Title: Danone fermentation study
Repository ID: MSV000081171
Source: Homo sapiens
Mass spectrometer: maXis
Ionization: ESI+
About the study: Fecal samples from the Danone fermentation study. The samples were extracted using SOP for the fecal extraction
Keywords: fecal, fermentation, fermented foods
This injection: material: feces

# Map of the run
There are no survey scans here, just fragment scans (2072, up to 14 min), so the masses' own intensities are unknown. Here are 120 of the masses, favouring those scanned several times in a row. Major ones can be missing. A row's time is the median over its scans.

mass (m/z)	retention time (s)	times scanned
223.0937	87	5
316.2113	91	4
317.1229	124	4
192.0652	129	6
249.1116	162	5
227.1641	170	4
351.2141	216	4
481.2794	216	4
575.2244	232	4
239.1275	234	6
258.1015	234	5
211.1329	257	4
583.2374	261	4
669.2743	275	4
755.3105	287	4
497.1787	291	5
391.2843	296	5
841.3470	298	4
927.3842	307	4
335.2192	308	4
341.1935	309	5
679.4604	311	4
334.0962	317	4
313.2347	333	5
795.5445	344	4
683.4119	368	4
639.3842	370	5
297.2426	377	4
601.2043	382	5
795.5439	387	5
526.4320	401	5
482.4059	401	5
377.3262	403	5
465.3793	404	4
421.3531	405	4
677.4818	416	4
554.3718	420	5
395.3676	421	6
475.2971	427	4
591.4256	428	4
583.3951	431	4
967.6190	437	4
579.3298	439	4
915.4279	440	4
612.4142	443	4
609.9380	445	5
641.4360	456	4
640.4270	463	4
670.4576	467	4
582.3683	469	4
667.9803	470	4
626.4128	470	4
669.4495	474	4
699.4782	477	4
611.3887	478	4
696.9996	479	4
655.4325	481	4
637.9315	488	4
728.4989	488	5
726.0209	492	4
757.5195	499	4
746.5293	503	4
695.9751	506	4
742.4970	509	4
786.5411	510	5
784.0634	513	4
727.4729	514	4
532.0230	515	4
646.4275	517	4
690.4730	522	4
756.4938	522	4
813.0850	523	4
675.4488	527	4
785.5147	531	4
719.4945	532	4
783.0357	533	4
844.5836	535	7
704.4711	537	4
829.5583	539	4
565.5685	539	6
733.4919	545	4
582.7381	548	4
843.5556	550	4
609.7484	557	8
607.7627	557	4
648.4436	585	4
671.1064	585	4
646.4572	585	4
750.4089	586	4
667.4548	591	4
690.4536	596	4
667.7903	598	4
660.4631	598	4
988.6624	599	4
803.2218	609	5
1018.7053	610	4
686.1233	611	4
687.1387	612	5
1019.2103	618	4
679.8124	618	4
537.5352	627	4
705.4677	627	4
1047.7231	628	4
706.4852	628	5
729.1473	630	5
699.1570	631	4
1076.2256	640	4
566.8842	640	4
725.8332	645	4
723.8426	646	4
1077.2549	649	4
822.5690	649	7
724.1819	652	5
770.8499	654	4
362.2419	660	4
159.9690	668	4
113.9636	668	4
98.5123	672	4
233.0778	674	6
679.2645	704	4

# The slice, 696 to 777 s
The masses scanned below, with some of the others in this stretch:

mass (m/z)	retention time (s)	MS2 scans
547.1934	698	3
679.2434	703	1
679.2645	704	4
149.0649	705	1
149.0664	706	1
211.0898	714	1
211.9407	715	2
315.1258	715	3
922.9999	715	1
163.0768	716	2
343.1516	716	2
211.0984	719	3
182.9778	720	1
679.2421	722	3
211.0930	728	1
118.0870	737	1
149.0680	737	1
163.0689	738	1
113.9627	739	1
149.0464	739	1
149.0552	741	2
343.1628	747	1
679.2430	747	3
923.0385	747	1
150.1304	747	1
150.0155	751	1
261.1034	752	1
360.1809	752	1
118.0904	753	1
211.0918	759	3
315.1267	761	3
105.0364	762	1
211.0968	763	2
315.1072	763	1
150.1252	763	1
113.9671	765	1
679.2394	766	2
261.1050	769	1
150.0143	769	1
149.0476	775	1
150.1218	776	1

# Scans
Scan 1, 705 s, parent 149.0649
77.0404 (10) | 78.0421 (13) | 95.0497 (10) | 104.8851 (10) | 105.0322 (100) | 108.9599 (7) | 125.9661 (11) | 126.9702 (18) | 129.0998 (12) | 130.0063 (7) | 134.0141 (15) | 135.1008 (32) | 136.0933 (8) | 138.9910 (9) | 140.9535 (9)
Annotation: Formula: undetermined. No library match.

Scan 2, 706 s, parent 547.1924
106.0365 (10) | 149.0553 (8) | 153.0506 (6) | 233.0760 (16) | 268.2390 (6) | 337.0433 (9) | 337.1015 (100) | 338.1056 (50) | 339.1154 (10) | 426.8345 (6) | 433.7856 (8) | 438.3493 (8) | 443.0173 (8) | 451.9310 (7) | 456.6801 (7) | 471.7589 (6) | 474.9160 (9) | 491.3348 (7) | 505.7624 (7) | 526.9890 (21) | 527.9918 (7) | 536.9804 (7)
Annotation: Best ion formula, uncertain: C30H31N2O6S+. A better scan would help confirm this. (p = 0.71).
Possible structures for C30H30N2O6S [M+H]+ (probability):
  CCOC(Cc1ccc(OCc2ccc(Sc3ccc(-c4cc(C(=O)NC)no4)cc3)cc2C)cc1)C(=O)O, p=0.14
  none of these, p=0.86
Assigned peaks:
  149.0553: C4H9N2O4+
  153.0506: C3H9N2O5+
  233.0760: C8H13N2O6+
  337.0433: C17H9N2O6+

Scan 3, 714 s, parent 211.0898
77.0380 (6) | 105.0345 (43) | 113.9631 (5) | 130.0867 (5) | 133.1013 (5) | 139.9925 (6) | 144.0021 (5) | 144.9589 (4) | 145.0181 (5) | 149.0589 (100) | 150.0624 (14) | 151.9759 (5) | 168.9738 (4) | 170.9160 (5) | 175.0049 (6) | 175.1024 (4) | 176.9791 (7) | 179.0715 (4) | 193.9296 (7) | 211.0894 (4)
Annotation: By mass alone: 77.0380 C6H5+. Formula: undetermined. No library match.

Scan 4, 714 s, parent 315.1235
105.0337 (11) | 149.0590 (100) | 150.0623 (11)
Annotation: [M+H]+ of C18H18O5; probably Diethylene glycol dibenzoate, O=C(OCCOCCOC(=O)c1ccccc1)c1ccccc1 or a near isomer. (p = 0.89).
Possible structures for C18H18O5 [M+H]+ (probability):
  Diethylene glycol dibenzoate, O=C(OCCOCCOC(=O)c1ccccc1)c1ccccc1, p=0.42
  none of these, p=0.58
Assigned peaks:
  105.0337: C7H5O+
  149.0590: C9H9O2+

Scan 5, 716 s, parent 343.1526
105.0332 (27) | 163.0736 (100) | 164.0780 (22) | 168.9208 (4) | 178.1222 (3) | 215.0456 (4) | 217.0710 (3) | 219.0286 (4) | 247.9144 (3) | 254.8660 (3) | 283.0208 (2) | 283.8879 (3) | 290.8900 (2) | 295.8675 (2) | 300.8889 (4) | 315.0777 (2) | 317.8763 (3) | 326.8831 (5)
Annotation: Ion formula C20H23O5+; adduct and structure open. A better scan would help confirm this. Some main peaks are unassigned, so the spectrum may be mixed.

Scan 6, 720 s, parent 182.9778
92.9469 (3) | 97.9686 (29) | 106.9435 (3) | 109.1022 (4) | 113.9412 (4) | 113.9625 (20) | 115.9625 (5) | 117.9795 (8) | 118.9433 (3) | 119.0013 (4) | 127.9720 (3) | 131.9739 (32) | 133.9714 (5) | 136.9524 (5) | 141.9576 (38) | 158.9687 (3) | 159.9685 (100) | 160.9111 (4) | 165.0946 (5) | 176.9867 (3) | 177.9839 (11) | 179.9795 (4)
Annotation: Reads as inorganic or metal-containing ion. (p = 0.80)

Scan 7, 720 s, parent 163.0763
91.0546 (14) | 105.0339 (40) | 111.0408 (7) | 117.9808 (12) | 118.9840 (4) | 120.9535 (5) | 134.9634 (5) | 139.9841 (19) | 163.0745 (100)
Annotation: Best ion formula, uncertain: C10H11O2+. A better scan would help confirm this. (p = 0.88).
Possible structures for C10H10O2 [M+H]+ (probability):
  Benzoylacetone, CC(=O)CC(=O)c1ccccc1, p=0.11
  Allyl benzoate, C=CCOC(=O)c1ccccc1, p=0.10
  1-(7-methoxycyclohepta-1,3,4,6-tetraen-1-yl)ethanone, COC1=CC=C=CC=C1C(C)=O, p=0.05
  [6-(2-methoxyethenyl)cyclohexa-2,4-dien-1-ylidene]methanone, COC=CC1C=CC=CC1=C=O, p=0.04
  1-hexa-1,3,5-triynoxybutan-2-ol, C#CC#CC#COCC(O)CC, p=0.03
  none of these, p=0.67
Assigned peaks:
  91.0546: C7H7+
  105.0339: C7H5O+
  163.0745: C10H11O2+ precursor

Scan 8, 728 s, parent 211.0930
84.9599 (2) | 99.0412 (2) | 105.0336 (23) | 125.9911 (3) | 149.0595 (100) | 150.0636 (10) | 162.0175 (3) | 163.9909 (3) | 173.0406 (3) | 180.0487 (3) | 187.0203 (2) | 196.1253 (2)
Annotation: Best ion formula, uncertain: C9H16NaO4+. A better scan would help confirm this.

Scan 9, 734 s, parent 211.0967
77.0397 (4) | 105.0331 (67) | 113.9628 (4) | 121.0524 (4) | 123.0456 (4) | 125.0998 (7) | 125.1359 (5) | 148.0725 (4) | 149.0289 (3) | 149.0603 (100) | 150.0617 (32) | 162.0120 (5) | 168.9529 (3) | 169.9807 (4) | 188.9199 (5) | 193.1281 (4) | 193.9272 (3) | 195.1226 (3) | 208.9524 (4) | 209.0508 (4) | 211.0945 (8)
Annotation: Likely 2-(2-Hydroxyethoxy)ethyl benzoate, O=C(OCCOCCO)c1ccccc1 (C11H14O4, [M+H]+). (p = 0.73). Class: Benzene and substituted derivatives. A better scan would help confirm this.
Possible structures for C11H14O4 [M+H]+ (probability):
  2-(2-Hydroxyethoxy)ethyl benzoate, O=C(OCCOCCO)c1ccccc1, p=0.73
  none of these, p=0.27
Assigned peaks:
  105.0331: C7H5O+ benzoyl
  149.0603: C9H9O2+ (*CCOC(=O)c1ccccc1)
  211.0945: C11H15O4+ precursor

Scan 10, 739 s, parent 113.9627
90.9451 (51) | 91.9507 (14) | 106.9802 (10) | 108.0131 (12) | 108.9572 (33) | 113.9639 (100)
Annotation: Reads as inorganic or metal-containing ion. (p = 0.65)

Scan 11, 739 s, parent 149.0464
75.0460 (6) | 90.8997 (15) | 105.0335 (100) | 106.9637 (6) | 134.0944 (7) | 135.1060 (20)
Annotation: Best ion formula, uncertain: C6H5N4O+. A better scan would help confirm this.

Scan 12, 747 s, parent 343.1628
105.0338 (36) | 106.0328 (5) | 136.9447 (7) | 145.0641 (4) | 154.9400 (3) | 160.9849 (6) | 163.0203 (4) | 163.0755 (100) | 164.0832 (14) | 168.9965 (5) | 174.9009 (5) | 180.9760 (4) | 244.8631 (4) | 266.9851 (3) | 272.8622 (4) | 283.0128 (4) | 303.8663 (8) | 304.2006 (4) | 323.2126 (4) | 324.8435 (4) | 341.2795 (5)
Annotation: Best ion formula, uncertain: C19H23N2O4+. A better scan would help confirm this. (p = 0.77).
Assigned peaks:
  105.0338: C7H5O+
  145.0641: C10H9O+
  163.0755: C10H11O2+
  164.0832: C10H12O2+•

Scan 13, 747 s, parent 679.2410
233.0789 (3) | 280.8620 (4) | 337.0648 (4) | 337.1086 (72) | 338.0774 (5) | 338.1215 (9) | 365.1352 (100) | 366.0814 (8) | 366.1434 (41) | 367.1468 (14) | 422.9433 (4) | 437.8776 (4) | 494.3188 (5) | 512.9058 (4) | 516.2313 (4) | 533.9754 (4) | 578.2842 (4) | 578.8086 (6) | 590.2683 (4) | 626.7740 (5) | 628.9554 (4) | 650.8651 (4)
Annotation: Likely formula C35H34N8O5S ([M+H]+, ion C35H35N8O5S+). A better scan would help confirm this. (p = 0.73).
Possible structures for C35H34N8O5S [M+H]+ (probability):
  [C-]#[N+]C(=Cc1cc2c(s1)-c1ccc(N(C)CCOC(=O)NCc3ccc(COc4nc(N)nc5nc[nH]c45)cc3)cc1C2(C)C)C(=O)OC, p=0.21
  COC(=O)C(C#N)=Cc1cc2c(s1)-c1ccc(N(C)CCOC(=O)NCc3ccc(COc4nc(N)nc5nc[nH]c45)cc3)cc1C2(C)C, p=0.09
  none of these, p=0.70
Assigned peaks:
  366.1434: C20H20N3O4+

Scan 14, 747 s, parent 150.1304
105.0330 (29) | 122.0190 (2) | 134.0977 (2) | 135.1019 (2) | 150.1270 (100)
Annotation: Best ion formula, uncertain: C10H16N+.

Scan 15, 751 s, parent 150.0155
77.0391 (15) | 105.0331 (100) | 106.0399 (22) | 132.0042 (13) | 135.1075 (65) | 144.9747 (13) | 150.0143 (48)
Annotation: Losses from the precursor: H2O to 132.0042. By mass alone: 77.0391 C6H5+. Formula: undetermined. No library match.

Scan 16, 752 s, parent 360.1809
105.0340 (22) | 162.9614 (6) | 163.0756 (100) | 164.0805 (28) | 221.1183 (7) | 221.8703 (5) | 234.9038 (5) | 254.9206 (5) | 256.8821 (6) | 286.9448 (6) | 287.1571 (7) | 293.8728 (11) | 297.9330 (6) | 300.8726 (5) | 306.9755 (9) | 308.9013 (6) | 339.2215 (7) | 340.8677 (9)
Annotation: [M+NH4]+ of C20H22O5; probably Di(propylene glycol) dibenzoate, CC(COCC(C)OC(=O)c1ccccc1)OC(=O)c1ccccc1 or a near isomer. (p = 0.78). Class: Benzene and substituted derivatives. A better scan would help confirm this.
Possible structures for C20H22O5 [M+NH4]+ (probability):
  Di(propylene glycol) dibenzoate, CC(COCC(C)OC(=O)c1ccccc1)OC(=O)c1ccccc1, p=0.46
  2-(2-benzoyloxypropoxy)propyl benzoate, CC(COC(=O)c1ccccc1)OCC(C)OC(=O)c1ccccc1, p=0.19
  2-(1-benzoyloxypropan-2-yloxy)propyl benzoate, CC(COC(=O)c1ccccc1)OC(C)COC(=O)c1ccccc1, p=0.09
  3-(3-benzoyloxypropoxy)propyl benzoate, O=C(OCCCOCCCOC(=O)c1ccccc1)c1ccccc1, p=0.08
  none of these, p=0.18
Assigned peaks:
  105.0340: C7H5O+
  163.0756: C10H11O2+

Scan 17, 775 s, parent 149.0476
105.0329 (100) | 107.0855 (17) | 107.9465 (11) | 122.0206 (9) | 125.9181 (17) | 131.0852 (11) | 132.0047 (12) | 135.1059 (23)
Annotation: Formula: undetermined. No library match.

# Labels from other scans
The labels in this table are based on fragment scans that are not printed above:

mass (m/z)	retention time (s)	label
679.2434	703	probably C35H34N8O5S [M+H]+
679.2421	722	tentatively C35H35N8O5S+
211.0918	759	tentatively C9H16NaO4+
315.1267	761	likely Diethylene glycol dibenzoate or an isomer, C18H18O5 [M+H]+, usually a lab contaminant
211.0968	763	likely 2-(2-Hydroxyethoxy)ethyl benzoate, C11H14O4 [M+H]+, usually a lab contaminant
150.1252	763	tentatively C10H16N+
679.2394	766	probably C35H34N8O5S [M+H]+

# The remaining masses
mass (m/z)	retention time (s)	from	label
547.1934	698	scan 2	tentatively C30H31N2O6S+
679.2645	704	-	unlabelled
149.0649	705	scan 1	unlabelled
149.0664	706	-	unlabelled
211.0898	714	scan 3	unlabelled
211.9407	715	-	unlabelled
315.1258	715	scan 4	likely Diethylene glycol dibenzoate or an isomer, C18H18O5 [M+H]+, usually a lab contaminant
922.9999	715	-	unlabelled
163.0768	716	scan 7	tentatively C10H11O2+
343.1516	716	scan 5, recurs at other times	probably C20H23O5+ (the spectrum may be mixed) (perhaps background, or a peak's tail)
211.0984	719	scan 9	likely 2-(2-Hydroxyethoxy)ethyl benzoate, C11H14O4 [M+H]+, usually a lab contaminant
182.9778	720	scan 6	probably an inorganic or metal-containing ion
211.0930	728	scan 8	tentatively C9H16NaO4+
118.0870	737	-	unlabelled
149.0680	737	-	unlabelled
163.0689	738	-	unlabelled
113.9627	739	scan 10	probably an inorganic or metal-containing ion
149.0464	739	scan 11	tentatively C6H5N4O+
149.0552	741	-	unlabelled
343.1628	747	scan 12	tentatively C19H23N2O4+
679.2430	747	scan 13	probably C35H34N8O5S [M+H]+
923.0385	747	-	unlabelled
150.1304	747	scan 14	tentatively C10H16N+
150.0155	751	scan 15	unlabelled
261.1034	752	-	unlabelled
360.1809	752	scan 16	likely Di(propylene glycol) dibenzoate or an isomer, C20H22O5 [M+NH4]+, usually a lab contaminant
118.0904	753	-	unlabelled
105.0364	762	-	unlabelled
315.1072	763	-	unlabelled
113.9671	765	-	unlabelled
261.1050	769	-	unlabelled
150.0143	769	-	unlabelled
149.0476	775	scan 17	unlabelled
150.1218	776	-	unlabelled